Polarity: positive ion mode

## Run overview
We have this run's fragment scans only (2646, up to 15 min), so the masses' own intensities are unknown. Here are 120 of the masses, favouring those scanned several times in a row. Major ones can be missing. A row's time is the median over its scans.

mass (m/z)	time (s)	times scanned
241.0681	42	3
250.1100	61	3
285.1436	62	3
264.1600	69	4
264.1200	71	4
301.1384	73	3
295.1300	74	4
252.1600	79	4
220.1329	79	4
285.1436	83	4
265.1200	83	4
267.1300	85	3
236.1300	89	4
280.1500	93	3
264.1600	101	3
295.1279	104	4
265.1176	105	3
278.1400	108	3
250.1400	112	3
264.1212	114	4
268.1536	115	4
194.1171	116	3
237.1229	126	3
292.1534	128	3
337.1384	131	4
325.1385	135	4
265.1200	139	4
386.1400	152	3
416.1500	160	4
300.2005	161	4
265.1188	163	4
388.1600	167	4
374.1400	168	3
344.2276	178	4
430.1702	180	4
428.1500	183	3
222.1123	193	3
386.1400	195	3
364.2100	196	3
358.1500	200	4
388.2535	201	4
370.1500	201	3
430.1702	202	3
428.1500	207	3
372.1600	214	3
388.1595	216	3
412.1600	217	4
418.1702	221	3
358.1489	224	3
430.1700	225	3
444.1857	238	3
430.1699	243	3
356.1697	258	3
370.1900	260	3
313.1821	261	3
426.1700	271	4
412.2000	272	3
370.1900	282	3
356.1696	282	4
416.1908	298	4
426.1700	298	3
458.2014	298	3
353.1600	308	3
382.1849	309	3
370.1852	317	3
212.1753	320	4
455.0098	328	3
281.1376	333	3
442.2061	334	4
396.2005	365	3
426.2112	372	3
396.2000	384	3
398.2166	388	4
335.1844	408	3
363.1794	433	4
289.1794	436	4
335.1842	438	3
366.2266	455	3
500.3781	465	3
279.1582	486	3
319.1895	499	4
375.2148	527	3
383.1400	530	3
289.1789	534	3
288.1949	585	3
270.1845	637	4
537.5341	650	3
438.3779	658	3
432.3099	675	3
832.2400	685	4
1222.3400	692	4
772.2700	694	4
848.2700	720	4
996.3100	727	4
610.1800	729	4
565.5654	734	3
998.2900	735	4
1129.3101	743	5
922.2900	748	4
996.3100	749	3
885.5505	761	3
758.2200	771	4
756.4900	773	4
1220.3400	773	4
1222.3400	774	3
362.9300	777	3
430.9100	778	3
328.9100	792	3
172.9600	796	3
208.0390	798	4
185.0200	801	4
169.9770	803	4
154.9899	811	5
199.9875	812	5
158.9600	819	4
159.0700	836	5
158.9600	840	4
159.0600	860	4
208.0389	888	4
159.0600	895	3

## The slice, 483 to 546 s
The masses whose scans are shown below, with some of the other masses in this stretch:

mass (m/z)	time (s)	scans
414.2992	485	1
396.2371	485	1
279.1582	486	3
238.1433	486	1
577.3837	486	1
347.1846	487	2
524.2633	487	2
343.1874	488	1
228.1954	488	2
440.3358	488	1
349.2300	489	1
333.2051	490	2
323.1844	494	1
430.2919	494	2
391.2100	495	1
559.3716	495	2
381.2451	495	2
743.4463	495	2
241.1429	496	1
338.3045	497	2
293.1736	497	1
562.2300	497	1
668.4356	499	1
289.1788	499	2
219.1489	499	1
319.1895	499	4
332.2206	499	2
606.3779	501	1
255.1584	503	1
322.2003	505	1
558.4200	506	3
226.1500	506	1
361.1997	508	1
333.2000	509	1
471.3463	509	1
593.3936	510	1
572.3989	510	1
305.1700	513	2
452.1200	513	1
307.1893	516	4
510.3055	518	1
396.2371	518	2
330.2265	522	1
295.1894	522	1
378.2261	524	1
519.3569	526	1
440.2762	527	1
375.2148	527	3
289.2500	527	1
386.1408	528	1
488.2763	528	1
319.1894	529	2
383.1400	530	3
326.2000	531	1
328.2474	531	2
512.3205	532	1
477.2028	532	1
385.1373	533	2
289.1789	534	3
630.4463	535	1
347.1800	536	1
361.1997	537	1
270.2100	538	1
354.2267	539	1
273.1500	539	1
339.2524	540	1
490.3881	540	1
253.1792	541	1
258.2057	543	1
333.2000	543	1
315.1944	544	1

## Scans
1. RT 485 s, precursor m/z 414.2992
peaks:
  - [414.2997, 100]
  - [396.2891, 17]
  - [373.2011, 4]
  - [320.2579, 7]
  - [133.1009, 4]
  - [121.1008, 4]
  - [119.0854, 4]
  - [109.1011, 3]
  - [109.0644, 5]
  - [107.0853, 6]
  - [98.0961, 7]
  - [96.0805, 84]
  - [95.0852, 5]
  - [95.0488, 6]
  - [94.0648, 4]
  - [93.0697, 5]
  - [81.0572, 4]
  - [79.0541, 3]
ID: The ion is C26H40NO3+.
Fragment ions: 414.2997 C26H40NO3+ precursor; 396.2891 C26H38NO2+ (loss of H2O); 320.2579 C20H34NO2+ (loss of C6H6O); 119.0854 C9H11+; 109.0644 C7H9O+; 107.0853 C8H11+; 98.0961 C6H12N+; 96.0805 C6H10N+; 95.0852 C7H11+; 95.0488 C6H7O+; 94.0648 C6H8N+; 93.0697 C7H9+

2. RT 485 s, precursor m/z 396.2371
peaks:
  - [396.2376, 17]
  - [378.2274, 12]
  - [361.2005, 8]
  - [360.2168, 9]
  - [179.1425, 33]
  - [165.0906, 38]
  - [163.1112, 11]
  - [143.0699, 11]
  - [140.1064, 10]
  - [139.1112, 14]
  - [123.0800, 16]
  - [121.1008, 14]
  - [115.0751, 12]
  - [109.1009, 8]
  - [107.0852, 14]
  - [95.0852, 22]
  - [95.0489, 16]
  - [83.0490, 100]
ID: The ion is C21H34NO6+.
Fragment ions: 396.2376 C21H34NO6+ precursor; 378.2274 C21H32NO5+ (loss of H2O); 361.2005 C21H29O5+ (loss of H2O + NH3); 360.2168 C21H30NO4+ (loss of 2 H2O); 179.1425 C12H19O+; 165.0906 C10H13O2+; 163.1112 C11H15O+; 143.0699 C7H11O3+; 140.1064 C8H14NO+; 139.1112 C9H15O+; 123.0800 C8H11O+; 115.0751 C6H11O2+; 109.1009 C8H13+; 107.0852 C8H11+; 95.0852 C7H11+; 95.0489 C6H7O+; 83.0490 C5H7O+

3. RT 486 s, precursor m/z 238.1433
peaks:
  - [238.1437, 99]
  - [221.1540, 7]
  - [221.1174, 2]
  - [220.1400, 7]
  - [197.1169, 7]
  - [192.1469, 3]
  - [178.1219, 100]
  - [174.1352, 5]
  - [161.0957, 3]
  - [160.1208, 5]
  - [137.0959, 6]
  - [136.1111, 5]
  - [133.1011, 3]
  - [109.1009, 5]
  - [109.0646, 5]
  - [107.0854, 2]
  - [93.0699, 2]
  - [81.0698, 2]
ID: The ion is C13H20NO3+.
Fragment ions: 238.1437 C13H20NO3+ precursor; 197.1169 C11H17O3+ (loss of C2H3N); 178.1219 C11H16NO+ (loss of C2H4O2); 137.0959 C9H13O+; 136.1111 C9H14N+; 109.1009 C8H13+; 109.0646 C7H9O+

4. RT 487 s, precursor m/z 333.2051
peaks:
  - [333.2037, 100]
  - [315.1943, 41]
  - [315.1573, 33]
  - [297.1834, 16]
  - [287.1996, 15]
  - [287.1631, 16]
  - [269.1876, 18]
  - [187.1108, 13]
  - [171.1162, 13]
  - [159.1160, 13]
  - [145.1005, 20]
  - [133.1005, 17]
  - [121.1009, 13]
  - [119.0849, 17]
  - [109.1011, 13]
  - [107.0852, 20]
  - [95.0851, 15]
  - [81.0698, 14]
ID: The ion is C20H29O4+.
Fragment ions: 333.2037 C20H29O4+ precursor; 315.1943 C20H27O3+ (loss of H2O); 297.1834 C20H25O2+ (loss of 2 H2O); 287.1996 C19H27O2+ (loss of CH2O2); 287.1631 C18H23O3+ (loss of C2H6O); 187.1108 C13H15O+; 171.1162 C13H15+; 159.1160 C12H15+; 119.0849 C9H11+; 109.1011 C8H13+; 107.0852 C8H11+; 95.0851 C7H11+; 81.0698 C6H9+

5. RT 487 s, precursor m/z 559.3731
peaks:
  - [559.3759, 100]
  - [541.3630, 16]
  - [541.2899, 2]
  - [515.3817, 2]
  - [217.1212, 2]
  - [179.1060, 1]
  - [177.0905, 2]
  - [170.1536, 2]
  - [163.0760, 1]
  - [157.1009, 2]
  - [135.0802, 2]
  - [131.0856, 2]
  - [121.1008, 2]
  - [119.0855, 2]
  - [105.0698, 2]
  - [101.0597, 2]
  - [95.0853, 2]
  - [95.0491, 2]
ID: Ion formula probably C32H51N2O6+.
Fragment ions: 559.3759 C32H51N2O6+ precursor; 541.3630 C32H49N2O5+ (loss of H2O); 515.3817 C31H51N2O4+ (loss of CO2); 217.1212 C14H17O2+; 179.1060 C11H15O2+; 177.0905 C11H13O2+; 170.1536 C10H20NO+; 157.1009 C12H13+; 135.0802 C9H11O+; 131.0856 C10H11+; 119.0855 C9H11+; 105.0698 C8H9+; 101.0597 C5H9O2+; 95.0853 C7H11+; 95.0491 C6H7O+

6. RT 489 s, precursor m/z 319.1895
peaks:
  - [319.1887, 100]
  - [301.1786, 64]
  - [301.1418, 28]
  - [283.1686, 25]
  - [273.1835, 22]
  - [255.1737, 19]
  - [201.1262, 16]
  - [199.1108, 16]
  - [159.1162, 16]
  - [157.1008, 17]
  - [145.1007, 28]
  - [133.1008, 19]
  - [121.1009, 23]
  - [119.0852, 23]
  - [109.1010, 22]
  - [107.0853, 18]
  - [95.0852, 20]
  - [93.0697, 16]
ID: The ion is C19H27O4+.
Fragment ions: 319.1887 C19H27O4+ precursor; 301.1786 C19H25O3+ (loss of H2O); 283.1686 C19H23O2+ (loss of 2 H2O); 273.1835 C18H25O2+ (loss of CH2O2); 255.1737 C18H23O+ (loss of CH2O2 + H2O); 201.1262 C14H17O+; 199.1108 C14H15O+; 159.1162 C12H15+; 157.1008 C12H13+; 119.0852 C9H11+; 109.1010 C8H13+; 107.0853 C8H11+; 95.0852 C7H11+; 93.0697 C7H9+

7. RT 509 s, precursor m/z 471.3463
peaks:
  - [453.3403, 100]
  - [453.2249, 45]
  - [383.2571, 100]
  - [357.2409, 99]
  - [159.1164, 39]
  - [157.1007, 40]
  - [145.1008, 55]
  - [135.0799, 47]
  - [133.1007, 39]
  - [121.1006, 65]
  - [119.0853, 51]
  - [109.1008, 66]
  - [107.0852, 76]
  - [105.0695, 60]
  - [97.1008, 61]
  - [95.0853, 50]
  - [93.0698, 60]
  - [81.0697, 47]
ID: Likely formula C30H46O4 ([M+H]+, ion C30H47O4+).
Fragment ions: 383.2571 C25H35O3+ (loss of C5H12O); 357.2409 C23H33O3+; 159.1164 C12H15+; 157.1007 C12H13+; 135.0799 C9H11O+; 119.0853 C9H11+; 109.1008 C8H13+; 107.0852 C8H11+; 105.0695 C8H9+; 97.1008 C7H13+; 95.0853 C7H11+; 93.0698 C7H9+; 81.0697 C6H9+

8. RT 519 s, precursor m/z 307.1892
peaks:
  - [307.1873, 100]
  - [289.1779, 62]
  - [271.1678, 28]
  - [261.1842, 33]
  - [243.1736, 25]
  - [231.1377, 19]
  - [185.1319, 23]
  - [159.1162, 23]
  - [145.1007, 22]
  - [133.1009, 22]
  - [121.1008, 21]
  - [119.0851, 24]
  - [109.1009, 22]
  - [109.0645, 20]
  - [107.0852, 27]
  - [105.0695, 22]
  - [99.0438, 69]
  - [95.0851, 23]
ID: Mass differences fit H2O to 289.1779, 2 H2O to 271.1678, CH2O2 to 261.1842, CH2O2 + H2O to 243.1736. Low-mass fragments fit 159.1162 C12H15+, 119.0851 C9H11+, 109.1009 C8H13+, 109.0645 C7H9O+, 107.0852 C8H11+, 105.0695 C8H9+, 99.0438 C5H7O2+, 95.0851 C7H11+.

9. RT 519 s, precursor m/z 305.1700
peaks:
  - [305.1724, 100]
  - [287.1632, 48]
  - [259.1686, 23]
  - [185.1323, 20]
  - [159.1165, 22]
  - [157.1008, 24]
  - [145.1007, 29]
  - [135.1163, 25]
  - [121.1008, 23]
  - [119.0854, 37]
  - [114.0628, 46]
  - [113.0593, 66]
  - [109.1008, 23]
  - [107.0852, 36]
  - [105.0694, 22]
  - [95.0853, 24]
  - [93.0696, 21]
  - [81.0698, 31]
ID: Low-mass fragments fit 135.1163 C10H15+, 119.0854 C9H11+, 113.0593 C6H9O2+, 109.1008 C8H13+, 107.0852 C8H11+, 105.0694 C8H9+, 95.0853 C7H11+, 93.0696 C7H9+, 81.0698 C6H9+.

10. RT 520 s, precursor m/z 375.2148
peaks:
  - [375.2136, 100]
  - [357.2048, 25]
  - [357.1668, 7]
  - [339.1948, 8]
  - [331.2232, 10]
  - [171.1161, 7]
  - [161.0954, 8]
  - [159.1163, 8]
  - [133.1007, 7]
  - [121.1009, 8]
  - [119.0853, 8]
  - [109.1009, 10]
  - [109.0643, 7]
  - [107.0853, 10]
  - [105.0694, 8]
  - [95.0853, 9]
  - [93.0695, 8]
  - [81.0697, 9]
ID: The ion is C22H31O5+. This scan alone may not settle the call.
Fragment ions: 375.2136 C22H31O5+ precursor; 357.2048 C22H29O4+ (loss of H2O); 339.1948 C22H27O3+ (loss of 2 H2O); 171.1161 C13H15+; 161.0954 C11H13O+; 159.1163 C12H15+; 119.0853 C9H11+; 109.1009 C8H13+; 109.0643 C7H9O+; 107.0853 C8H11+; 105.0694 C8H9+; 95.0853 C7H11+; 93.0695 C7H9+; 81.0697 C6H9+

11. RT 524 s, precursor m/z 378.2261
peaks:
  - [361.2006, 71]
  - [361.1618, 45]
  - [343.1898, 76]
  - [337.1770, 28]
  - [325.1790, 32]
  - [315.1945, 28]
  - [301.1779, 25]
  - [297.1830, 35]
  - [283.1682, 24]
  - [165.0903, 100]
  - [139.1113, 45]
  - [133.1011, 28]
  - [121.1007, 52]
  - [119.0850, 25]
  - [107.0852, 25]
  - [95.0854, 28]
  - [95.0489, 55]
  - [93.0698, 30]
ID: Mass differences fit H2O + NH3 to 343.1898. Formula candidates: C21H32NO5+ 0.88. The first would be C21H28O5 as [M+NH4]+. Assuming C21H32NO5+: fragment formulas: 361.2006 C21H29O5+, 343.1898 C21H27O4+, 325.1790 C21H25O3+, 315.1945 C20H27O3+, 301.1779 C19H25O3+, 283.1682 C19H23O2+, 165.0903 C10H13O2+, 139.1113 C9H15O+, 119.0850 C9H11+, 107.0852 C8H11+, 95.0854 C7H11+, 95.0489 C6H7O+, 93.0698 C7H9+.

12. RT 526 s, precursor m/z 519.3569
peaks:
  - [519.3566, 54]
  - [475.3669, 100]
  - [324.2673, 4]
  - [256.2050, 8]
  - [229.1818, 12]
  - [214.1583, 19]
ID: Likely formula C33H46N2O3 ([M+H]+, ion C33H47N2O3+).
Fragment ions: 519.3566 C33H47N2O3+ precursor; 475.3669 C32H47N2O+ (loss of CO2); 256.2050 C18H26N+; 229.1818 C16H23N+•; 214.1583 C15H20N+

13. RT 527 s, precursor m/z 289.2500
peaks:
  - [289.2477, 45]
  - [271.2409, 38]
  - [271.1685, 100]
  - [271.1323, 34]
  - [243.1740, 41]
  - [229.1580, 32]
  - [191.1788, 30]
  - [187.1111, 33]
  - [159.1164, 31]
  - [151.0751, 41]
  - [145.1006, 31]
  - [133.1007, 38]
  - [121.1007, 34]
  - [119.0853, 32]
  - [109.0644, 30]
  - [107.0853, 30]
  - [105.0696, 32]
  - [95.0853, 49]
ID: Low-mass fragments fit 95.0853 C7H11+.

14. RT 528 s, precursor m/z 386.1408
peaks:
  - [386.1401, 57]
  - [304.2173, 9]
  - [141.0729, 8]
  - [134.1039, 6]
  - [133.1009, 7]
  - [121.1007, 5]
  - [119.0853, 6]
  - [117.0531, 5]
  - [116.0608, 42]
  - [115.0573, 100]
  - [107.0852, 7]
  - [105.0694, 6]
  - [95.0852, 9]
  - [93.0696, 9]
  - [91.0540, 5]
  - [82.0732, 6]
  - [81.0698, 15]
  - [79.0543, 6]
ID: Low-mass fragments fit 119.0853 C9H11+, 107.0852 C8H11+, 105.0694 C8H9+, 95.0852 C7H11+, 93.0696 C7H9+, 91.0540 C7H7+, 81.0698 C6H9+, 79.0543 C6H7+.

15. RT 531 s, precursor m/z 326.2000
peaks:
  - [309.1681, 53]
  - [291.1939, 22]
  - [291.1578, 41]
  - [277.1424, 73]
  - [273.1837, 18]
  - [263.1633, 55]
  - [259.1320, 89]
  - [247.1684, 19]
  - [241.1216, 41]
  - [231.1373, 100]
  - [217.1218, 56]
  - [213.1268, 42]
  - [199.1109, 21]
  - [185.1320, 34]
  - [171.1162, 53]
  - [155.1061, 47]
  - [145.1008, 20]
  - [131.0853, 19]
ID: Probably not a sample metabolite as such: calcium adduct ion, CaC16H32NO3+.

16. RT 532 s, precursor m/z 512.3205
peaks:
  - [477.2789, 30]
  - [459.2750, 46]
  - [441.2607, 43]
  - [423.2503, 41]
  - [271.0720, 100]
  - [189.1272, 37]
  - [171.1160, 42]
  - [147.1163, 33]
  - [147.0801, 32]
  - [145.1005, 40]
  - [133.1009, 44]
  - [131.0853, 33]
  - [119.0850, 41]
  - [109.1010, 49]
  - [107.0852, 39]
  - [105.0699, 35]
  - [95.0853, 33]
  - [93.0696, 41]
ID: Likely formula C27H42O8 ([M+NH4]+, ion C27H46NO8+).
Fragment ions: 423.2503 C27H35O4+; 189.1272 C13H17O+; 171.1160 C13H15+; 147.1163 C11H15+; 147.0801 C10H11O+; 131.0853 C10H11+; 119.0850 C9H11+; 109.1010 C8H13+; 107.0852 C8H11+; 105.0699 C8H9+; 95.0853 C7H11+; 93.0696 C7H9+

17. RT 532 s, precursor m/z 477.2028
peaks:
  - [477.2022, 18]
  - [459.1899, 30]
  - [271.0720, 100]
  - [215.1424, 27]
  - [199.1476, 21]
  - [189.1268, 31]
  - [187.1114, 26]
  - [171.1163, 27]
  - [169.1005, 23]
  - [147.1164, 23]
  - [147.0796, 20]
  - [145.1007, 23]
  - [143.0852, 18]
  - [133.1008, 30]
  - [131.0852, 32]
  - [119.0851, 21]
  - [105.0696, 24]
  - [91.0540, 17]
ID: Low-mass fragments fit 171.1163 C13H15+, 169.1005 C13H13+, 147.1164 C11H15+, 147.0796 C10H11O+, 143.0852 C11H11+, 131.0852 C10H11+, 119.0851 C9H11+, 105.0696 C8H9+, 91.0540 C7H7+. Formula candidates: C30H30NaO4+ 0.12.

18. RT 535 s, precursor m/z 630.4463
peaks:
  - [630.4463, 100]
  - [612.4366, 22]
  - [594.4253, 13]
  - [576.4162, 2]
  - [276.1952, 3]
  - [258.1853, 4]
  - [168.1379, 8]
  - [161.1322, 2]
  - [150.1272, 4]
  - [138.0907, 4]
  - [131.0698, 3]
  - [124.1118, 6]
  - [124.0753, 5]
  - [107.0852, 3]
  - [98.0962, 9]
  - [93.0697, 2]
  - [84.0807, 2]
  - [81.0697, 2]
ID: Likely formula C36H59N3O6 ([M+H]+, ion C36H60N3O6+).
Fragment ions: 630.4463 C36H60N3O6+ precursor; 612.4366 C36H58N3O5+ (loss of H2O); 594.4253 C36H56N3O4+ (loss of 2 H2O); 576.4162 C36H54N3O3+ (loss of 3 H2O); 276.1952 C17H26NO2+; 258.1853 C17H24NO+; 168.1379 C10H18NO+; 161.1322 C12H17+; 150.1272 C10H16N+; 138.0907 C8H12NO+; 131.0698 C6H11O3+; 124.1118 C8H14N+; 124.0753 C7H10NO+; 107.0852 C8H11+; 98.0962 C6H12N+; 93.0697 C7H9+; 84.0807 C5H10N+; 81.0697 C6H9+

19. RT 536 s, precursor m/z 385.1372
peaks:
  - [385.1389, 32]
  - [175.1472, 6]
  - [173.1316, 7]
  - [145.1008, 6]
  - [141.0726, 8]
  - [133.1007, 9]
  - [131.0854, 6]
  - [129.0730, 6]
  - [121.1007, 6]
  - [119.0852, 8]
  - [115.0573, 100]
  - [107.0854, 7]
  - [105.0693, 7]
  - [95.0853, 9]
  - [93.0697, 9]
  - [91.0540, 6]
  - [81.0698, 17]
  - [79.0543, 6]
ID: Low-mass fragments fit 173.1316 C13H17+, 131.0854 C10H11+, 119.0852 C9H11+, 107.0854 C8H11+, 105.0693 C8H9+, 95.0853 C7H11+, 93.0697 C7H9+, 91.0540 C7H7+, 81.0698 C6H9+, 79.0543 C6H7+.

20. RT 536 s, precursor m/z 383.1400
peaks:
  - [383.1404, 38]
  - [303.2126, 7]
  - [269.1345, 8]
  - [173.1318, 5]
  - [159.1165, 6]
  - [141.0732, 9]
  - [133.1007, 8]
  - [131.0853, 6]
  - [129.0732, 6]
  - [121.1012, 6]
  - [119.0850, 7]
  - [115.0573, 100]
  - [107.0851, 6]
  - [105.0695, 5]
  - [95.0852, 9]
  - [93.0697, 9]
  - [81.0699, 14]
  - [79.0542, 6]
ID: Low-mass fragments fit 173.1318 C13H17+, 159.1165 C12H15+, 131.0853 C10H11+, 119.0850 C9H11+, 107.0851 C8H11+, 105.0695 C8H9+, 95.0852 C7H11+, 93.0697 C7H9+, 81.0699 C6H9+, 79.0542 C6H7+.

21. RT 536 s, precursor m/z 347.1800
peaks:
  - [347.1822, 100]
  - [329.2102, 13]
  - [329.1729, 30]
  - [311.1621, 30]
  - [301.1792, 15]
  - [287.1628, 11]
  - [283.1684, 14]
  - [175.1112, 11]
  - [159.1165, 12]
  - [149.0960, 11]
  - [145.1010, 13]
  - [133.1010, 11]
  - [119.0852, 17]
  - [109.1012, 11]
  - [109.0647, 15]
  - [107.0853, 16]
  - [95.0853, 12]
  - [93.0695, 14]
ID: Low-mass fragments fit 159.1165 C12H15+, 149.0960 C10H13O+, 119.0852 C9H11+, 109.1012 C8H13+, 109.0647 C7H9O+, 107.0853 C8H11+, 95.0853 C7H11+, 93.0695 C7H9+.

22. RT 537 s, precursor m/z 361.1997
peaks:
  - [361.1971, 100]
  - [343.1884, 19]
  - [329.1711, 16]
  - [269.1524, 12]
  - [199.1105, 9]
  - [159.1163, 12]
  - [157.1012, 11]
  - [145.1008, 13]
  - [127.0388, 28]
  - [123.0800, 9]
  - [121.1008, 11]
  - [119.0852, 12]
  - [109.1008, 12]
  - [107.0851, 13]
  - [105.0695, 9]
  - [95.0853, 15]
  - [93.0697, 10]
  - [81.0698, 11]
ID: Mass differences fit H2O to 343.1884. Low-mass fragments fit 159.1163 C12H15+, 157.1012 C12H13+, 127.0388 C6H7O3+, 123.0800 C8H11O+, 119.0852 C9H11+, 109.1008 C8H13+, 107.0851 C8H11+, 105.0695 C8H9+, 95.0853 C7H11+, 93.0697 C7H9+, 81.0698 C6H9+.

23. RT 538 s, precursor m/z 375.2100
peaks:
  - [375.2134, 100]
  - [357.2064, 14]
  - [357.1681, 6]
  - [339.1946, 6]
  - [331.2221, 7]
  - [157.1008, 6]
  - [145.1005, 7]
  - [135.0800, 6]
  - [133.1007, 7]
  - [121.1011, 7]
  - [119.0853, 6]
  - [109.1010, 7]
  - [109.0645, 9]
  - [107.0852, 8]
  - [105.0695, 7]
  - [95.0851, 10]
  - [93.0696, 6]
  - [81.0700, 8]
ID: Low-mass fragments fit 157.1008 C12H13+, 135.0800 C9H11O+, 119.0853 C9H11+, 109.1010 C8H13+, 109.0645 C7H9O+, 107.0852 C8H11+, 105.0695 C8H9+, 95.0851 C7H11+, 93.0696 C7H9+, 81.0700 C6H9+.

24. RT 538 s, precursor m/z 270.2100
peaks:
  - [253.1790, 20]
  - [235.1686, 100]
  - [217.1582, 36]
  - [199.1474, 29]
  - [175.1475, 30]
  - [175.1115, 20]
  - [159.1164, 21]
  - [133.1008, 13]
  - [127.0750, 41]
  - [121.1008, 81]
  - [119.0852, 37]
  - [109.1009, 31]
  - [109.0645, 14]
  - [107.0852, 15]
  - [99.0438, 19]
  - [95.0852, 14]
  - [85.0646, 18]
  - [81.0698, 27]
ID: Unassigned.

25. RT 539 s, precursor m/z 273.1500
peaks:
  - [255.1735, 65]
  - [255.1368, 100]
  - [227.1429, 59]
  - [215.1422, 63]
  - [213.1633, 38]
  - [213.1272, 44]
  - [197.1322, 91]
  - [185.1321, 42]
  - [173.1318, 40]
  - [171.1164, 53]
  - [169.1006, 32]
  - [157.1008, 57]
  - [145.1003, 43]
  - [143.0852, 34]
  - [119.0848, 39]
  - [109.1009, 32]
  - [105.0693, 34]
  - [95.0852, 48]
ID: Low-mass fragments fit 171.1164 C13H15+, 157.1008 C12H13+, 143.0852 C11H11+, 109.1009 C8H13+, 95.0852 C7H11+.

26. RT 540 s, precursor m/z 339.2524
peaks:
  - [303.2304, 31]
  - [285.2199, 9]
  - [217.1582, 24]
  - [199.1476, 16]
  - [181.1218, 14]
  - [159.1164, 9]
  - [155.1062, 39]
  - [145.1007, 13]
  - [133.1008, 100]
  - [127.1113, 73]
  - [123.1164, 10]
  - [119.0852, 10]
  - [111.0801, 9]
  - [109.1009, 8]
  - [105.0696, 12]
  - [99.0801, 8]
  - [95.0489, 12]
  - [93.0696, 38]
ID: Likely formula C20H34O4 ([M+H]+, ion C20H35O4+).
Fragment ions: 303.2304 C20H31O2+ (loss of 2 H2O); 285.2199 C20H29O+ (loss of 3 H2O); 181.1218 C11H17O2+; 159.1164 C12H15+; 155.1062 C9H15O2+; 127.1113 C8H15O+; 123.1164 C9H15+; 119.0852 C9H11+; 111.0801 C7H11O+; 109.1009 C8H13+; 105.0696 C8H9+; 99.0801 C6H11O+; 95.0489 C6H7O+; 93.0696 C7H9+

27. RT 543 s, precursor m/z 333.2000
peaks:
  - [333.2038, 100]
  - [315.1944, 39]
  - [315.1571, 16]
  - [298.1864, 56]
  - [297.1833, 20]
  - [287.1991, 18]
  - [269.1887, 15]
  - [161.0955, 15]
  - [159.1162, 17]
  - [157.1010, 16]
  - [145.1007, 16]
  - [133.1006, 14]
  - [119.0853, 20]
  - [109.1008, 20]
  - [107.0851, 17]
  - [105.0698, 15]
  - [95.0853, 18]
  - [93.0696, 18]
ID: Low-mass fragments fit 159.1162 C12H15+, 157.1010 C12H13+, 119.0853 C9H11+, 109.1008 C8H13+, 107.0851 C8H11+, 105.0698 C8H9+, 95.0853 C7H11+, 93.0696 C7H9+.

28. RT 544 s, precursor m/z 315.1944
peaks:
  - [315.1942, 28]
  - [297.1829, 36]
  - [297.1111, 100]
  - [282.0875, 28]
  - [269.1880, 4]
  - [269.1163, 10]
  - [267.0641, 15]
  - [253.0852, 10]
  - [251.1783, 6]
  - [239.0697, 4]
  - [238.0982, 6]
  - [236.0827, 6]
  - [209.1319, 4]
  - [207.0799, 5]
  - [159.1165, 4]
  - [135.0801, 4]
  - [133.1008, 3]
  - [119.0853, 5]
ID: Ion formula probably C20H27O3+. This scan alone may not settle the call. Some main peaks are unassigned, so the spectrum may be mixed.

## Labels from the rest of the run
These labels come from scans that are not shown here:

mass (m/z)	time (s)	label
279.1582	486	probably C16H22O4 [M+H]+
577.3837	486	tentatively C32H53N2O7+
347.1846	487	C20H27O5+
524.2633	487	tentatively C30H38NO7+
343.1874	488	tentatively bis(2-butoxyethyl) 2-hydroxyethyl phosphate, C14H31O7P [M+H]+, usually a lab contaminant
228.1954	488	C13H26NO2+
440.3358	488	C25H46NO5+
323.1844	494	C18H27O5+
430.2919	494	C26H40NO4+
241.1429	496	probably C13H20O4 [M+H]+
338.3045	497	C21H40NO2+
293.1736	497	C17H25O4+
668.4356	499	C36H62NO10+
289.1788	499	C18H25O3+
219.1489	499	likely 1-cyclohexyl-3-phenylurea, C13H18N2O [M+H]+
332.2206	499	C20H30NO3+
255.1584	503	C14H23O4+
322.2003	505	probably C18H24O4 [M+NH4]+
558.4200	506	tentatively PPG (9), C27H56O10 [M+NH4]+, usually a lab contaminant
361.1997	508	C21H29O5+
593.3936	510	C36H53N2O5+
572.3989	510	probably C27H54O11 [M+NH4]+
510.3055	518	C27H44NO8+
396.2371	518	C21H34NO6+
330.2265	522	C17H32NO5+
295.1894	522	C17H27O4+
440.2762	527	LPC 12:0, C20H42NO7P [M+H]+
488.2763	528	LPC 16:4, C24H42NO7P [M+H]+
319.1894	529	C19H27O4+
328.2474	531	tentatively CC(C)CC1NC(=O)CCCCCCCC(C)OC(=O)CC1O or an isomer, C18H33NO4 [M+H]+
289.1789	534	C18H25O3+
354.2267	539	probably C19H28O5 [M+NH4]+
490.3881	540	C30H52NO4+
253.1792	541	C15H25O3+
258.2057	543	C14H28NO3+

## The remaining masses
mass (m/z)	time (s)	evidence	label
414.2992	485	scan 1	C26H40NO3+
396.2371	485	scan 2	C21H34NO6+
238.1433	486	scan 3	C13H20NO3+
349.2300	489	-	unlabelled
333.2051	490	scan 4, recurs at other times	C20H29O4+ (perhaps background, or a peak's tail)
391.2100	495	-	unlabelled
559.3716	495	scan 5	tentatively C32H51N2O6+
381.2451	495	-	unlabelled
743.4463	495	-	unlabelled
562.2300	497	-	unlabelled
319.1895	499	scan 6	C19H27O4+
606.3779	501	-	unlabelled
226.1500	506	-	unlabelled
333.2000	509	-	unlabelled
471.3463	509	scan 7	probably C30H46O4 [M+H]+
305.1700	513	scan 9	unlabelled
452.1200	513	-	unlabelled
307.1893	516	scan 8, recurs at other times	unlabelled (perhaps background, or a peak's tail)
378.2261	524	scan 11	unlabelled
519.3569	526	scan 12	probably C33H46N2O3 [M+H]+
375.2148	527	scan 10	probably C22H31O5+
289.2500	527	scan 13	unlabelled
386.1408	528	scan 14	unlabelled
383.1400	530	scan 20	unlabelled
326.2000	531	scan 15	probably a calcium adduct ion
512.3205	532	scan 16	probably C27H42O8 [M+NH4]+
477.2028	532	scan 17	unlabelled
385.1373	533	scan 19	unlabelled
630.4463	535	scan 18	probably C36H59N3O6 [M+H]+
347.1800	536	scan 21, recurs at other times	unlabelled (perhaps background, or a peak's tail)
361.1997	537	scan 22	unlabelled
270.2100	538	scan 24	unlabelled
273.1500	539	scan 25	unlabelled
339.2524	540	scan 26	probably C20H34O4 [M+H]+
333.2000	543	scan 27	unlabelled
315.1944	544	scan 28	tentatively C20H27O3+ (the spectrum may be mixed)